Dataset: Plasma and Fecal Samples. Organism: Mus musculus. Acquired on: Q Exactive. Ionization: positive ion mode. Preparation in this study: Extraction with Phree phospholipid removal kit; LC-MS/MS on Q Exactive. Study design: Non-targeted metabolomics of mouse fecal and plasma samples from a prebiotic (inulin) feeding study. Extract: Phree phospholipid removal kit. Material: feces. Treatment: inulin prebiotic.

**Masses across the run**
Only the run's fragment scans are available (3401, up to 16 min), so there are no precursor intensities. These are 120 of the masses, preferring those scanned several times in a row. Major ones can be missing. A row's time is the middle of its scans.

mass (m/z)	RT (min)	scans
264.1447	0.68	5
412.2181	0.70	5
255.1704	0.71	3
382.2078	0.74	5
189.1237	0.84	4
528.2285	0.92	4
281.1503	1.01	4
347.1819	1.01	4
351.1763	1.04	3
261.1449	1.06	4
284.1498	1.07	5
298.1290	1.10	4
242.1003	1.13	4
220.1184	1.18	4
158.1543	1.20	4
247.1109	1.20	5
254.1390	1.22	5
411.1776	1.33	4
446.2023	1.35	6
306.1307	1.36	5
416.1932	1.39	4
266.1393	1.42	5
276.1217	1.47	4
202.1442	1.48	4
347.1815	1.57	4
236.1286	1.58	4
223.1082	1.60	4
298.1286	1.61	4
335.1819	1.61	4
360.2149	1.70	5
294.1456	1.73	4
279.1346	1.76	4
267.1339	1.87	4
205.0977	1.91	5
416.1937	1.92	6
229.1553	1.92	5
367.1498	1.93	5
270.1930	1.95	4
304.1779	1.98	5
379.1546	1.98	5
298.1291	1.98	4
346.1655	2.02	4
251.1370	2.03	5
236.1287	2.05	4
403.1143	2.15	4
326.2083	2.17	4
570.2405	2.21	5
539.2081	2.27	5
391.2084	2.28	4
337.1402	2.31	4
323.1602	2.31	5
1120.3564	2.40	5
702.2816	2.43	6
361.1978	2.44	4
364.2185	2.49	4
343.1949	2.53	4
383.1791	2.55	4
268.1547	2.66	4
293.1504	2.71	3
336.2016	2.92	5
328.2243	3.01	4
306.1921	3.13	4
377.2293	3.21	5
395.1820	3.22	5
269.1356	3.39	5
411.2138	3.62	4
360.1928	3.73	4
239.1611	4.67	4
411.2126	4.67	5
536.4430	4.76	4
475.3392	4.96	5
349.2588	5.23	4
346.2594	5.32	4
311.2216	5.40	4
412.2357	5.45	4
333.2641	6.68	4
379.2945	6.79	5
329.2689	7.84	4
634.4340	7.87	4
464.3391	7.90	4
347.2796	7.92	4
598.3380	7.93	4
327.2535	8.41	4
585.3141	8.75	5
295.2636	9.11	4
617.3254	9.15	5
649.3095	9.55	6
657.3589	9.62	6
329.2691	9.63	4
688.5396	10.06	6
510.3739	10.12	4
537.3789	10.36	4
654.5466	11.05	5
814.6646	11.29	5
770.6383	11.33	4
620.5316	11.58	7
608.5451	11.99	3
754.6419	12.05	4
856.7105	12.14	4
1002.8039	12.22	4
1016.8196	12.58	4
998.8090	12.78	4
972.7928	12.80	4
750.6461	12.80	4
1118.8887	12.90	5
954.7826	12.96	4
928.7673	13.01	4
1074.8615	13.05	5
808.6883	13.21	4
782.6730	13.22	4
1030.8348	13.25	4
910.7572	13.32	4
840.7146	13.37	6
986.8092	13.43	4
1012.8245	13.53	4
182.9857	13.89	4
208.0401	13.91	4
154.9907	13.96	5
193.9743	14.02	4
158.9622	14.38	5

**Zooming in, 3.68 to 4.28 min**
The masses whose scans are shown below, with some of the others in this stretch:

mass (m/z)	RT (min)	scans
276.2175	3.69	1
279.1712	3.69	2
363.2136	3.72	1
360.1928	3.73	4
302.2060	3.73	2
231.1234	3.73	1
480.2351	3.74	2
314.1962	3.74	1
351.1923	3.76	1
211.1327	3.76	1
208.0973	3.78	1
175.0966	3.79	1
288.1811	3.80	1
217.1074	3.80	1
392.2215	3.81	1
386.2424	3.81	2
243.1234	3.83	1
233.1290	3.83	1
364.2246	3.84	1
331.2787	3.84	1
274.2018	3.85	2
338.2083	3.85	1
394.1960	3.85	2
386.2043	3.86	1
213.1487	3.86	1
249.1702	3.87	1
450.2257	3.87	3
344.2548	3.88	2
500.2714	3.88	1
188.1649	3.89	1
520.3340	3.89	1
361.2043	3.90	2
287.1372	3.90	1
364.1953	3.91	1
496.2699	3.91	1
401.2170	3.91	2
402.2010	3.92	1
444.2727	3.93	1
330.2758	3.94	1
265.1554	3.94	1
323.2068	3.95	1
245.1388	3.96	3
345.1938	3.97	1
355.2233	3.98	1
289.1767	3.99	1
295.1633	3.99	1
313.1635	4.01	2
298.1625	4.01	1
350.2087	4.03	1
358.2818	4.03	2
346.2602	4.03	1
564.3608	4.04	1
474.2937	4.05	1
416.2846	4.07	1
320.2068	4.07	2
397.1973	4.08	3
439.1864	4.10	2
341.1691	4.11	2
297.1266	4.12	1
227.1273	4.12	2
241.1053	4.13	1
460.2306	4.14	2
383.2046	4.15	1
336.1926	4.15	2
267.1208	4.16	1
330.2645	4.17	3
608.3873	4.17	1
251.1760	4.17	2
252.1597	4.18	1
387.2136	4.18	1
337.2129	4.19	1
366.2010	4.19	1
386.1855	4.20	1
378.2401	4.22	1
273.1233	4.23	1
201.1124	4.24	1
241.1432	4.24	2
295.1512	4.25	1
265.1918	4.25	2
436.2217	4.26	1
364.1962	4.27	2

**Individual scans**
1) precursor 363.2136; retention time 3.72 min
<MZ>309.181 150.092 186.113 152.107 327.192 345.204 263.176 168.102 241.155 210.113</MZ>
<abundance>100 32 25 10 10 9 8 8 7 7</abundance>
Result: C16H31N2O7+; most likely C16H30N2O7 as [M+H]+. No structure assigned. Confidence 0.76.
Peaks:
- m/z 345.204 C16H29N2O6+ loss of H2O
- m/z 327.192 C16H27N2O5+ loss of 2 H2O
- m/z 309.181 C16H25N2O4+ loss of 3 H2O
- m/z 263.176 C15H23N2O2+
- m/z 241.155 C12H21N2O3+ loss of C4H10O4
- m/z 186.113 C9H16NO3+ loss of C7H15NO4
- m/z 168.102 C9H14NO2+ loss of C7H17NO5
- m/z 152.107 C9H14NO+
- m/z 150.092 C9H12NO+

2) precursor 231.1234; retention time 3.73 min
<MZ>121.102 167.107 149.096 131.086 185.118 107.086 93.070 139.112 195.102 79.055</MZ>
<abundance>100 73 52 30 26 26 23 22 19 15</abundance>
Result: Level 4: C11H18O5 | [M+H]+.
Peaks:
- m/z 195.102 C11H15O3+ loss of 2 H2O
- m/z 185.118 C10H17O3+ loss of CH2O2
- m/z 167.107 C10H15O2+ loss of CH2O2 + H2O
- m/z 149.096 C10H13O+
- m/z 139.112 C9H15O+ loss of C2H4O4
- m/z 131.086 C10H11+
- m/z 121.102 C9H13+ loss of C2H6O5
- m/z 107.086 C8H11+ loss of C3H8O5
- m/z 93.070 C7H9+ loss of C4H10O5
- m/z 79.055 C6H7+ loss of C5H12O5

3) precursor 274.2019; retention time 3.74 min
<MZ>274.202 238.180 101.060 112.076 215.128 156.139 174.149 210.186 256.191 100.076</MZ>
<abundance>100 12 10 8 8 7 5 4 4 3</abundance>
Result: C14H28NO4+; most likely C14H27NO4 as [M+H]+. No structure assigned. Confidence 0.94.
Peaks:
- m/z 274.202 C14H28NO4+ precursor
- m/z 256.191 C14H26NO3+ loss of H2O
- m/z 238.180 C14H24NO2+ loss of 2 H2O
- m/z 215.128 C11H19O4+ loss of C3H9N
- m/z 210.186 C13H24NO+ loss of CH2O2 + H2O
- m/z 174.149 C9H20NO2+ loss of C5H8O2
- m/z 156.139 C9H18NO+ loss of C5H10O3
- m/z 112.076 C6H10NO+ loss of C8H18O3
- m/z 101.060 C5H9O2+ loss of C9H19NO2
- m/z 100.076 C5H10NO+ loss of C9H18O3
Possible structures for C14H27NO4 [M+H]+ (probability):
- O=C(O)CCCCCCCCNCCCCC(=O)O (in silico) 0.16
- something else 0.84

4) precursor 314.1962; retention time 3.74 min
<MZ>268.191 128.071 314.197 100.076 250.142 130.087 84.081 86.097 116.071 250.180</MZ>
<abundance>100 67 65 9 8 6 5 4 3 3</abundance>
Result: C16H28NO5+; most likely C16H27NO5 as [M+H]+. No structure assigned. Confidence 0.71.
Peaks:
- m/z 314.197 C16H28NO5+ precursor
- m/z 268.191 C15H26NO3+ loss of CH2O2
- m/z 130.087 C6H12NO2+ loss of C10H16O3
- m/z 128.071 C6H10NO2+ loss of C10H18O3
- m/z 100.076 C5H10NO+
- m/z 86.097 C5H12N+
- m/z 84.081 C5H10N+

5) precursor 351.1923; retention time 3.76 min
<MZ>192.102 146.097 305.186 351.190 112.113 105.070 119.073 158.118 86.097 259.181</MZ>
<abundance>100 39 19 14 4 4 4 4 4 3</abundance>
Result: C18H27N2O5+; most likely C18H26N2O5 as [M+H]+. No structure assigned. Confidence 0.98. Likely class: Carboxylic acids and derivatives.
Peaks:
- m/z 351.190 C18H27N2O5+ precursor
- m/z 305.186 C17H25N2O3+ loss of CH2O2
- m/z 192.102 C11H14NO2+ loss of C7H13NO3
- m/z 146.097 C10H12N+
- m/z 112.113 C7H14N+
- m/z 105.070 C8H9+
Possible structures for C18H26N2O5 [M+H]+ (probability):
- CC(C)CC(NC(=O)C(C)NC(Cc1ccccc1)C(=O)O)C(=O)O (in silico) 0.07
- CCC(C)C(NC(=O)C(C)NC(Cc1ccccc1)C(=O)O)C(=O)O (in silico) 0.06
- something else 0.87

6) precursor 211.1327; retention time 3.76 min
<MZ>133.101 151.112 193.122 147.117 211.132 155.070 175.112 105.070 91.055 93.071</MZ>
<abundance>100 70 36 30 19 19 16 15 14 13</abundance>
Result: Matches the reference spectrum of Jasmonic acid. Formula C12H18O3, ion [M+H]+, structure CCC=CCC1C(=O)CCC1CC(=O)O. Stereochemistry is not determined.
Peaks:
- m/z 211.132 C12H19O3+ precursor
- m/z 193.122 C12H17O2+ loss of H2O
- m/z 175.112 C12H15O+ loss of 2 H2O
- m/z 155.070 C8H11O3+ (piece *CC1C(=O)CCC1CC(=O)O)
- m/z 151.112 C10H15O+ (piece *C1CCC(=O)C1CC=CCC)
- m/z 147.117 C11H15+ loss of CH2O2 + H2O
- m/z 133.101 C10H13+ loss of C2H6O3
- m/z 105.070 C8H9+ loss of C4H10O3
- m/z 93.071 C7H9+ loss of C5H10O3
- m/z 91.055 C7H7+ loss of C5H12O3

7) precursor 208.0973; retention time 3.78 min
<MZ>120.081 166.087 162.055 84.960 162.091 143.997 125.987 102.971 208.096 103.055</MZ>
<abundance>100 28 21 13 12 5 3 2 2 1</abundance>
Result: C11H13NO3, seen as [M+H]+. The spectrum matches N-acetylphenylalanine, c1ccccc1CC(NC(C)=O)C(=O)O (MSI level 2).
Peaks:
- m/z 208.096 C11H14NO3+ precursor
- m/z 166.087 C9H12NO2+ loss of C2H2O
- m/z 162.091 C10H12NO+ loss of CH2O2
- m/z 120.081 C8H10N+ phenylalanine immonium
- m/z 103.055 C8H7+ loss of C3H7NO3

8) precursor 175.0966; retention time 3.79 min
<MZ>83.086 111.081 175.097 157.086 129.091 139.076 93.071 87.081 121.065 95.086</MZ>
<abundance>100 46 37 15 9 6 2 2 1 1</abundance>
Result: [M+H]+, C8H14O4, O=C(O)CCCCCCC(=O)O, Suberic acid [level 2].
Peaks:
- m/z 175.097 C8H15O4+ precursor
- m/z 157.086 C8H13O3+ loss of H2O
- m/z 139.076 C8H11O2+ loss of 2 H2O
- m/z 129.091 C7H13O2+ loss of CH2O2
- m/z 121.065 C8H9O+ loss of 3 H2O
- m/z 111.081 C7H11O+ loss of CH2O2 + H2O
- m/z 95.086 C7H11+ loss of CH4O4
- m/z 93.071 C7H9+
- m/z 87.081 C5H11O+ loss of C3H4O3
- m/z 83.086 C6H11+ loss of C2H4O4

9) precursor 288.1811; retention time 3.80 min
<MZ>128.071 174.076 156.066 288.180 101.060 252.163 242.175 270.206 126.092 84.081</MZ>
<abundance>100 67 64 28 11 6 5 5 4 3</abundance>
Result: C14H26NO5+; most likely C14H25NO5 as [M+H]+. No structure assigned. Confidence 0.90.
Peaks:
- m/z 288.180 C14H26NO5+ precursor
- m/z 242.175 C13H24NO3+ loss of CH2O2
- m/z 174.076 C7H12NO4+ loss of C7H14O
- m/z 156.066 C7H10NO3+ loss of C7H16O2
- m/z 128.071 C6H10NO2+ loss of C8H16O3
- m/z 126.092 C7H12NO+ loss of C7H14O4
- m/z 101.060 C5H9O2+ loss of C9H17NO3

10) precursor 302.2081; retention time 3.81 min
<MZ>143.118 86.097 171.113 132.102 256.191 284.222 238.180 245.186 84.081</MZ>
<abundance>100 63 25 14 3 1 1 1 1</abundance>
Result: C14H28N3O4+; most likely C14H27N3O4 as [M+H]+. No structure assigned. Confidence 0.98.
Peaks:
- m/z 171.113 C8H15N2O2+ loss of C6H13NO2
- m/z 143.118 C7H15N2O+ loss of C7H13NO3
- m/z 132.102 C6H14NO2+ loss of C8H14N2O2
- m/z 86.097 C5H12N+
Possible structures for C14H27N3O4 [M+H]+ (probability):
- Gly-Ile-Ile, CCC(C)C(NC(=O)C(NC(=O)CN)C(C)CC)C(=O)O 0.17
- Gly-Leu-Ile, CCC(C)C(NC(=O)C(CC(C)C)NC(=O)CN)C(=O)O 0.05
- Gly-Ile-Leu, CCC(C)C(NC(=O)CN)C(=O)NC(CC(C)C)C(=O)O 0.04
- something else 0.74

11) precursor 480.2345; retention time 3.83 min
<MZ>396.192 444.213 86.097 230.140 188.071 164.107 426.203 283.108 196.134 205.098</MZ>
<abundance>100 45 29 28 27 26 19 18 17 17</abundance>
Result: C23H34N3O8+; most likely C23H33N3O8 as [M+H]+. No structure assigned. Confidence 0.94. Likely class: Carboxylic acids and derivatives.
Peaks:
- m/z 444.213 C23H30N3O6+ loss of 2 H2O
- m/z 426.203 C23H28N3O5+ loss of 3 H2O
- m/z 396.192 C22H26N3O4+
- m/z 230.140 C11H20NO4+
- m/z 205.098 C11H13N2O2+
- m/z 196.134 C11H18NO2+
- m/z 188.071 C11H10NO2+
- m/z 164.107 C10H14NO+
- m/z 86.097 C5H12N+
Possible structures for C23H33N3O8 [M+H]+ (probability):
- CC(C)CC(NCC(=O)C(O)C(O)C(O)CO)C(=O)NC(Cc1c[nH]c2ccccc12)C(=O)O (in silico) 0.12
- something else 0.88

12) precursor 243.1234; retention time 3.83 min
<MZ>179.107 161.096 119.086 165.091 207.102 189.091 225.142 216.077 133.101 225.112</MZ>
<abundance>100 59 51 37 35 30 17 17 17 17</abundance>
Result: C12H19O5+; most likely C12H18O5 as [M+H]+. No structure assigned. Confidence 0.87.
Peaks:
- m/z 225.112 C12H17O4+ loss of H2O
- m/z 207.102 C12H15O3+ loss of 2 H2O
- m/z 189.091 C12H13O2+ loss of 3 H2O
- m/z 179.107 C11H15O2+ loss of CH2O2 + H2O
- m/z 165.091 C10H13O2+ loss of C2H6O3
- m/z 161.096 C11H13O+
- m/z 133.101 C10H13+ loss of C2H6O5
- m/z 119.086 C9H11+ loss of C3H8O5

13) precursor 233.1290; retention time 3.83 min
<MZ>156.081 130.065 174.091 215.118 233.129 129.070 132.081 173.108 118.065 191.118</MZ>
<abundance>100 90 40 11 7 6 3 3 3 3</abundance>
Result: [M+H]+ of C13H16N2O2; best candidate, uncertain: N-acetyl-l-tryptophanol, CC(=O)NC(CO)Cc1c[nH]c2ccccc12. Confidence 0.62. Likely class: Indoles and derivatives.
Peaks:
- m/z 233.129 C13H17N2O2+ precursor
- m/z 215.118 C13H15N2O+ loss of H2O
- m/z 174.091 C11H12NO+ loss of C2H5NO
- m/z 156.081 C11H10N+ loss of C2H7NO2
- m/z 130.065 C9H8N+ loss of C4H9NO2
- m/z 129.070 C10H9+ loss of C3H8N2O2
Possible structures for C13H16N2O2 [M+H]+ (probability):
- N-acetyl-l-tryptophanol, CC(=O)NC(CO)Cc1c[nH]c2ccccc12 0.62
- something else 0.38

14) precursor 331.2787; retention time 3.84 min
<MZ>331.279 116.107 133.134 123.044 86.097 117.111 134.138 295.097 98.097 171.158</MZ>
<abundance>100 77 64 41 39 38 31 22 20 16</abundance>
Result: Low-mass fragments fit 133.134 C6H17N2O+, 123.044 C7H7O2+, 116.107 C6H14NO+, 98.097 C6H12N+, 86.097 C5H12N+. Possible markers: 86.097 (leucine or isoleucine immonium).

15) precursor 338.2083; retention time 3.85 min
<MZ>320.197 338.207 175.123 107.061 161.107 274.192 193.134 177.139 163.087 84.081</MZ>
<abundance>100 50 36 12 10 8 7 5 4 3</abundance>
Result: C17H28N3O4+; most likely C17H27N3O4 as [M+H]+. No structure assigned. Confidence 0.86. Likely class: Carboxylic acids and derivatives.
Peaks:
- m/z 338.207 C17H28N3O4+ precursor
- m/z 320.197 C17H26N3O3+ loss of H2O
- m/z 274.192 C16H24N3O+ loss of CH2O2 + H2O
- m/z 193.134 C11H17N2O+ loss of C6H11NO3
- m/z 177.139 C11H17N2+ loss of C6H11NO4
- m/z 175.123 C11H15N2+ loss of C6H13NO4
- m/z 161.107 C10H13N2+ loss of C7H15NO4
- m/z 107.061 C6H7N2+

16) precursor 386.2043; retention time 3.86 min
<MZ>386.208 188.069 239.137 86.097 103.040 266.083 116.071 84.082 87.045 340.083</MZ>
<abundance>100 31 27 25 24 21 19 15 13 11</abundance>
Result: [M+Na]+ of C19H29N3O4; a weak lead is Val-Val-Phe, CC(C)C(N)C(=O)NC(C(=O)NC(Cc1ccccc1)C(=O)O)C(C)C or something close to it. Confidence 0.51. Likely class: Polypeptides.
Peaks:
- m/z 386.208 C19H29N3NaO4+ precursor
- m/z 239.137 C10H20N2NaO3+ loss of C9H9NO
- m/z 188.069 C9H11NNaO2+ loss of C10H18N2O2
- m/z 116.071 C5H10NO2+
- m/z 103.040 C4H7O3+
- m/z 87.045 C4H7O2+
- m/z 86.097 C5H12N+
- m/z 84.082 C5H10N+
Possible structures for C19H29N3O4 [M+Na]+ (probability):
- Val-Val-Phe, CC(C)C(N)C(=O)NC(C(=O)NC(Cc1ccccc1)C(=O)O)C(C)C 0.35
- something else 0.65

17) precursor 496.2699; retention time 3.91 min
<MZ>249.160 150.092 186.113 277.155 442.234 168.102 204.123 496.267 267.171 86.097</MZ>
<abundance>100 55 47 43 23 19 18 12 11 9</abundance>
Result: Low-mass fragments fit 150.092 C9H12NO+, 86.097 C5H12N+.

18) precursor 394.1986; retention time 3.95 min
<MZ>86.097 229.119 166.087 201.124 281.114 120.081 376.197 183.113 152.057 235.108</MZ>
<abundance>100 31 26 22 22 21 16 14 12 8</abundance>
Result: C19H28N3O6+; most likely C19H27N3O6 as [M+H]+. No structure assigned. Confidence 0.97.
Peaks:
- m/z 281.114 C13H17N2O5+ loss of C6H11NO
- m/z 235.108 C12H15N2O3+ loss of C7H13NO3
- m/z 229.119 C10H17N2O4+ loss of C9H11NO2
- m/z 201.124 C9H17N2O3+ loss of C10H11NO3
- m/z 183.113 C9H15N2O2+
- m/z 166.087 C9H12NO2+
- m/z 120.081 C8H10N+
- m/z 86.097 C5H12N+

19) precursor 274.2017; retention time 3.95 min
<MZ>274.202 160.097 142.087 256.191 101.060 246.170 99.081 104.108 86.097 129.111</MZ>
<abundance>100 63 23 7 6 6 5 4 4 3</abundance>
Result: Ion formula C14H28NO4+; adduct and structure open. Confidence 0.96.
Peaks:
- m/z 274.202 C14H28NO4+ precursor
- m/z 256.191 C14H26NO3+ loss of H2O
- m/z 246.170 C12H24NO4+ loss of C2H4
- m/z 160.097 C7H14NO3+ loss of C7H14O
- m/z 142.087 C7H12NO2+ loss of C7H16O2
- m/z 104.108 C5H14NO+ loss of C9H14O3
- m/z 101.060 C5H9O2+ loss of C9H19NO2
- m/z 99.081 C6H11O+ loss of C8H17NO3
- m/z 86.097 C5H12N+ loss of C9H16O4

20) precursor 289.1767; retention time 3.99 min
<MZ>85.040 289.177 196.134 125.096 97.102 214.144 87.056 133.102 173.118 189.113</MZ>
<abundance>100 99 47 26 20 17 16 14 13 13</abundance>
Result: Precursor loses C2H5NO2 to 214.144. Tentative formulas, best first: C13H25N2O5+ 0.88. If right, neutral C13H24N2O5, [M+H]+. Assuming C13H25N2O5+: peaks explained: 214.144 C11H20NO3+, 196.134 C11H18NO2+, 189.113 C9H17O4+, 173.118 C9H17O3+, 133.102 C10H13+, 125.096 C8H13O+, 97.102 C7H13+, 87.056 C3H7N2O+, 85.040 C3H5N2O+.

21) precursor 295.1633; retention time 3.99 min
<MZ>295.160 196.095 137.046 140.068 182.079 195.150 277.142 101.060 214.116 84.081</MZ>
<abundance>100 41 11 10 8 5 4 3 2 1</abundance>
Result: Low-mass fragments fit 101.060 C5H9O2+.

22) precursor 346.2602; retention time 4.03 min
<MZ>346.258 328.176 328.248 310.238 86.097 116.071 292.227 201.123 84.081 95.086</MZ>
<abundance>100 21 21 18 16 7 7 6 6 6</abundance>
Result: Low-mass fragments fit 116.071 C5H10NO2+, 95.086 C7H11+, 86.097 C5H12N+, 84.081 C5H10N+. Possible markers: 86.097 (leucine or isoleucine immonium), 84.081 (lysine or pipecolate immonium).

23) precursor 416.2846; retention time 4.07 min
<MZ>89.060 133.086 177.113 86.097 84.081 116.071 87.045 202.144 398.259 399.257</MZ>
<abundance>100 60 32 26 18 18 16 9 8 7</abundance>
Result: Best ion formula, uncertain: C18H42NO9+. Confidence 0.80. Likely class: Organooxygen compounds. A better scan would help confirm this.
Peaks:
- m/z 202.144 C10H20NO3+
- m/z 177.113 C8H17O4+
- m/z 133.086 C6H13O3+
- m/z 89.060 C4H9O2+
- m/z 87.045 C4H7O2+

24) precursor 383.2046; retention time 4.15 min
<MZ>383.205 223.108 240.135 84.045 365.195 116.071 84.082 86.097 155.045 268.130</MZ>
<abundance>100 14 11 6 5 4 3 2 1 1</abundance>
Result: Precursor loses H2O to 365.195. Tentative formulas, best first: C16H27N6O5+ 0.50; C14H32N4O6P+ 0.12. If right, neutral C16H26N6O5, [M+H]+. Assuming C16H27N6O5+: assigned ions: 365.195 C16H25N6O4+, 268.130 C12H18N3O4+, 240.135 C11H18N3O3+, 223.108 C11H15N2O3+, 155.045 C6H7N2O3+, 116.071 C5H10NO2+, 86.097 C5H12N+, 84.082 C5H10N+, 84.045 C4H6NO+.

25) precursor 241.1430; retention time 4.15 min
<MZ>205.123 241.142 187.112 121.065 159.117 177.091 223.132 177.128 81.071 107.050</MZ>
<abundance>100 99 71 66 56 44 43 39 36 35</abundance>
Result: Precursor loses H2O to 223.132, 2 H2O to 205.123, 3 H2O to 187.112, CH2O2 + H2O to 177.128. Low-mass fragments fit 121.065 C8H9O+, 107.050 C7H7O+, 81.071 C6H9+.

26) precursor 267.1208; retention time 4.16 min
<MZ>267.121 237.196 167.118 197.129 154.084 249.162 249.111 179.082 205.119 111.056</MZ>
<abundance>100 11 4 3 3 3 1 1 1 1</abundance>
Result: Best ion formula, uncertain: C12H20NaO5+. Another ion of the same compound would help confirm this.

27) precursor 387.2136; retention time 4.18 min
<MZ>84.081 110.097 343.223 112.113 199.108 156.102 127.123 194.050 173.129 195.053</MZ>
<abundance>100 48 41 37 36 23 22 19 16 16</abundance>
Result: Precursor loses CO2 to 343.223. Low-mass fragments fit 156.102 C8H14NO2+, 127.123 C7H15N2+, 112.113 C7H14N+, 110.097 C7H12N+, 84.081 C5H10N+. Possible markers: 84.081 (lysine or pipecolate immonium). Tentative formulas, best first: C18H31N2O7+ 0.30.

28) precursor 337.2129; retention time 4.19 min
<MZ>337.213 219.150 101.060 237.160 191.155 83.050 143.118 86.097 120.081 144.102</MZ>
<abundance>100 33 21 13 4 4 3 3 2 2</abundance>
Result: Precursor loses C6H10O4 to 191.155. Tentative formulas, best first: C18H29N2O4+ 0.61. If right, neutral C18H28N2O4, [M+H]+. Assuming C18H29N2O4+: assigned product ions: 237.160 C13H21N2O2+, 219.150 C13H19N2O+, 191.155 C12H19N2+, 144.102 C7H14NO2+, 143.118 C7H15N2O+, 120.081 C8H10N+, 101.060 C5H9O2+, 86.097 C5H12N+, 83.050 C5H7O+.

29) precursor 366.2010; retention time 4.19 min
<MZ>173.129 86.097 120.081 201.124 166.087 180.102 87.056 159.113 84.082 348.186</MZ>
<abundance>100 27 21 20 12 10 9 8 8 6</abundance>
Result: [M+H]+ of C18H27N3O5; a weak lead is Ser-Leu-Phe, CC(C)CC(NC(=O)C(N)CO)C(=O)NC(Cc1ccccc1)C(=O)O or something close to it. Confidence 0.52. Likely class: Polypeptides.
Peaks:
- m/z 201.124 C9H17N2O3+ loss of C9H11NO2
- m/z 180.102 C10H14NO2+ loss of C8H14N2O3
- m/z 173.129 C8H17N2O2+ loss of C10H11NO3
- m/z 166.087 C9H12NO2+
- m/z 159.113 C7H15N2O2+
- m/z 120.081 C8H10N+
- m/z 87.056 C3H7N2O+
- m/z 86.097 C5H12N+
- m/z 84.082 C5H10N+
Possible structures for C18H27N3O5 [M+H]+ (probability):
- Ser-Leu-Phe, CC(C)CC(NC(=O)C(N)CO)C(=O)NC(Cc1ccccc1)C(=O)O 0.26
- Ser-Ile-Phe, CCC(C)C(NC(=O)C(N)CO)C(=O)NC(Cc1ccccc1)C(=O)O 0.07
- something else 0.67

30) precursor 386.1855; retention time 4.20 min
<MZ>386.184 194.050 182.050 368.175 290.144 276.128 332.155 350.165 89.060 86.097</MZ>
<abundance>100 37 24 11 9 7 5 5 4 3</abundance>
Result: Precursor loses H2O to 368.175, 2 H2O to 350.165, 3 H2O to 332.155. Low-mass fragments fit 89.060 C4H9O2+, 86.097 C5H12N+. Tentative formulas, best first: C15H34NO6P2+ 0.17.

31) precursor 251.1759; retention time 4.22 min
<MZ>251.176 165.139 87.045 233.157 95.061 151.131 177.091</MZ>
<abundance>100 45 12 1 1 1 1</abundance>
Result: Best ion formula, uncertain: C14H23N2O2+. A better scan would help confirm this. Confidence 0.84.
Peaks:
- m/z 251.176 C14H23N2O2+ precursor
- m/z 165.139 C10H17N2+ loss of C4H6O2
- m/z 87.045 C4H7O2+ loss of C10H16N2

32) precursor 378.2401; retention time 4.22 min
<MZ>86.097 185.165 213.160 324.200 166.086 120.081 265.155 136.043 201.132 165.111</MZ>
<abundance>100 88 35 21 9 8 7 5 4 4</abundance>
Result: [M+H]+ of C20H31N3O4; a weak lead is Ile-Val-Phe, CCC(C)C(N)C(=O)NC(C(=O)NC(Cc1ccccc1)C(=O)O)C(C)C or something close to it. Confidence 0.52. Likely class: Polypeptides.
Peaks:
- m/z 265.155 C14H21N2O3+ loss of C6H11NO
- m/z 213.160 C11H21N2O2+ loss of C9H11NO2
- m/z 185.165 C10H21N2O+ loss of C10H11NO3
- m/z 166.086 C9H12NO2+
- m/z 120.081 C8H10N+
- m/z 86.097 C5H12N+
Possible structures for C20H31N3O4 [M+H]+ (probability):
- Ile-Val-Phe, CCC(C)C(N)C(=O)NC(C(=O)NC(Cc1ccccc1)C(=O)O)C(C)C 0.44
- Leu-Val-Phe, CC(C)CC(N)C(=O)NC(C(=O)NC(Cc1ccccc1)C(=O)O)C(C)C 0.04
- Val-Ile-Phe, CCC(C)C(NC(=O)C(N)C(C)C)C(=O)NC(Cc1ccccc1)C(=O)O 0.03
- something else 0.49

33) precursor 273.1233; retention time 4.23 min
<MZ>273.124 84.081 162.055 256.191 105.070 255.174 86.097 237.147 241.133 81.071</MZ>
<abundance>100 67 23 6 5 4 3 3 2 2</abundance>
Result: Best ion formula, uncertain: C15H17N2O3+. Confidence 0.64.
Peaks:
- m/z 273.124 C15H17N2O3+ precursor
- m/z 162.055 C9H8NO2+ loss of C6H9NO
- m/z 105.070 C8H9+ loss of C7H8N2O3
- m/z 86.097 C5H12N+ loss of C10H5NO3
- m/z 84.081 C5H10N+ loss of C10H7NO3
Possible structures for C15H16N2O3 [M+H]+ (probability):
- N-(2-oxochromen-6-yl)piperidine-2-carboxamide, O=C(Nc1ccc2oc(=O)ccc2c1)C1CCCCN1 0.07
- 1-oxo-2-[(3S)-2-oxoazepan-3-yl]-3H-isoindole-4-carbaldehyde, O=Cc1cccc2c1CN(C1CCCCNC1=O)C2=O 0.04
- 4-methyl-2-[(3S)-2-oxoazepan-3-yl]isoindole-1,3-dione, Cc1cccc2c1C(=O)N(C1CCCCNC1=O)C2=O 0.03
- something else 0.86

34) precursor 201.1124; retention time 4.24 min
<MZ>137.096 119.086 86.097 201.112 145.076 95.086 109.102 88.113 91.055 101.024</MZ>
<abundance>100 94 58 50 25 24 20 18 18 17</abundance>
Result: Precursor loses CH2O2 + H2O to 137.096. Low-mass fragments fit 145.076 C9H9N2+, 109.102 C8H13+, 101.024 C4H5O3+, 95.086 C7H11+.

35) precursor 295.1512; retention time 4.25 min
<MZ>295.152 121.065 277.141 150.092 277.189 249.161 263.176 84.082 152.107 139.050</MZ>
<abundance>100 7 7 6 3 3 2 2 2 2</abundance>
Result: Precursor loses H2O to 277.141. Low-mass fragments fit 84.082 C5H10N+. Possible markers: 84.082 (lysine or pipecolate immonium). Tentative formulas, best first: C11H23N2O7+ 0.14.

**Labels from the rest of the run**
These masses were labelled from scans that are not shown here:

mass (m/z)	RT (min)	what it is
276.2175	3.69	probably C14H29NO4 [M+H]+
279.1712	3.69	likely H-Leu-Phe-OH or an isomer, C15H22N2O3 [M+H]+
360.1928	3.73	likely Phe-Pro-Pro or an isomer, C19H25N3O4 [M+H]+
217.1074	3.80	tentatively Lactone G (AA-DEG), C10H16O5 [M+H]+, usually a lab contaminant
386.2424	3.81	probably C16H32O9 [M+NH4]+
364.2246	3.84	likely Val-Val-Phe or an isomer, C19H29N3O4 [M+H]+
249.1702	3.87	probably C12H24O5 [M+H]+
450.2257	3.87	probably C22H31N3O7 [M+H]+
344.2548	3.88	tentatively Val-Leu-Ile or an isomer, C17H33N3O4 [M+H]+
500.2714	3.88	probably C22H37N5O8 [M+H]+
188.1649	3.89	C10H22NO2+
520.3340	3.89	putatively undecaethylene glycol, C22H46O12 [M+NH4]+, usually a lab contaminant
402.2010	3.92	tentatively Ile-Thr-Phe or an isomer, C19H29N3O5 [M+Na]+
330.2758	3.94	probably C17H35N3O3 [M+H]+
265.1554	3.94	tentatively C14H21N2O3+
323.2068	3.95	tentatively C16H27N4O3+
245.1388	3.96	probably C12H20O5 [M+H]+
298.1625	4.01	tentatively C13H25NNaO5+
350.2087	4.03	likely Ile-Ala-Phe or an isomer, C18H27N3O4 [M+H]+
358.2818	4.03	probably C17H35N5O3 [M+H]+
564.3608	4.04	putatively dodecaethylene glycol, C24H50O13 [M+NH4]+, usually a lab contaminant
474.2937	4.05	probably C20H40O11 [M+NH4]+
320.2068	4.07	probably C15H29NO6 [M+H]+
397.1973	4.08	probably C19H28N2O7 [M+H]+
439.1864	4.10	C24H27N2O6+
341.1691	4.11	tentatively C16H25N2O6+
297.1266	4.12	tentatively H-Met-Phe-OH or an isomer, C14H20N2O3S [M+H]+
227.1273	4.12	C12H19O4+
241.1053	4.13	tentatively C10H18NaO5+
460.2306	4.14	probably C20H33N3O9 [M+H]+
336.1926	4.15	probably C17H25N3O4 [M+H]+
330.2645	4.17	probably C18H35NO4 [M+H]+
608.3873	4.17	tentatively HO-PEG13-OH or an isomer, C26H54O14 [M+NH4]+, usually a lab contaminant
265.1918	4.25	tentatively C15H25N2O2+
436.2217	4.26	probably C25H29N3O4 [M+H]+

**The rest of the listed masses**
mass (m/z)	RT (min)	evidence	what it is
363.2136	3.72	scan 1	probably C16H30N2O7 [M+H]+
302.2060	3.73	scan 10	probably C14H27N3O4 [M+H]+
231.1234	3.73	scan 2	probably C11H18O5 [M+H]+
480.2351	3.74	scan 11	probably C23H33N3O8 [M+H]+
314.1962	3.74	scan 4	probably C16H27NO5 [M+H]+
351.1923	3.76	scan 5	probably C18H26N2O5 [M+H]+
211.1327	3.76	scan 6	putatively Jasmonic acid, C12H18O3 [M+H]+
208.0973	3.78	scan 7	putatively N-acetylphenylalanine, C11H13NO3 [M+H]+
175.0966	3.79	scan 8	putatively Suberic acid, C8H14O4 [M+H]+
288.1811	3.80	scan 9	probably C14H25NO5 [M+H]+
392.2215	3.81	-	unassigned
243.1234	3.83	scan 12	probably C12H18O5 [M+H]+
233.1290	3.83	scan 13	tentatively N-acetyl-l-tryptophanol, C13H16N2O2 [M+H]+
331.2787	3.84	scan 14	unassigned
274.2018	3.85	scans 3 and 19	probably C14H27NO4 [M+H]+
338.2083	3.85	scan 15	probably C17H27N3O4 [M+H]+
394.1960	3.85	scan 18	probably C19H27N3O6 [M+H]+
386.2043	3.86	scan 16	tentatively Val-Val-Phe or an isomer, C19H29N3O4 [M+Na]+
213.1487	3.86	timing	probably [M+H-2H2O]+ of the molecule that gives 249.1702 (C12H24O5)
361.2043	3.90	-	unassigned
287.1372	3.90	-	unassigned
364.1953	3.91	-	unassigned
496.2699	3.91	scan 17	unassigned
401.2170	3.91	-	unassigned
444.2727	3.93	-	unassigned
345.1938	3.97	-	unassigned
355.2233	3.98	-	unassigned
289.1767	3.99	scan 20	unassigned
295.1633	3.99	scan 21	unassigned
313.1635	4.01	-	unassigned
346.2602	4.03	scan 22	unassigned
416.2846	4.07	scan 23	tentatively C18H42NO9+
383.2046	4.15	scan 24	unassigned
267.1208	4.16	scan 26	tentatively C12H20NaO5+
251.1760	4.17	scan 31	tentatively C14H23N2O2+
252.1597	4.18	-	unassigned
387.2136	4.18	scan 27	unassigned
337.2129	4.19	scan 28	unassigned
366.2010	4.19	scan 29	tentatively Ser-Leu-Phe or an isomer, C18H27N3O5 [M+H]+
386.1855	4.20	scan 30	unassigned
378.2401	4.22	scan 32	tentatively Ile-Val-Phe or an isomer, C20H31N3O4 [M+H]+
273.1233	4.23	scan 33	tentatively C15H17N2O3+
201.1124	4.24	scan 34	unassigned
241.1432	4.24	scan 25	unassigned
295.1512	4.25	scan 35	unassigned
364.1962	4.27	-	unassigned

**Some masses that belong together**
- At 3.87 min, 2 masses probably come from one molecule, C12H24O5: 249.1702 [M+H]+ and 213.1487 [M+H-2H2O]+.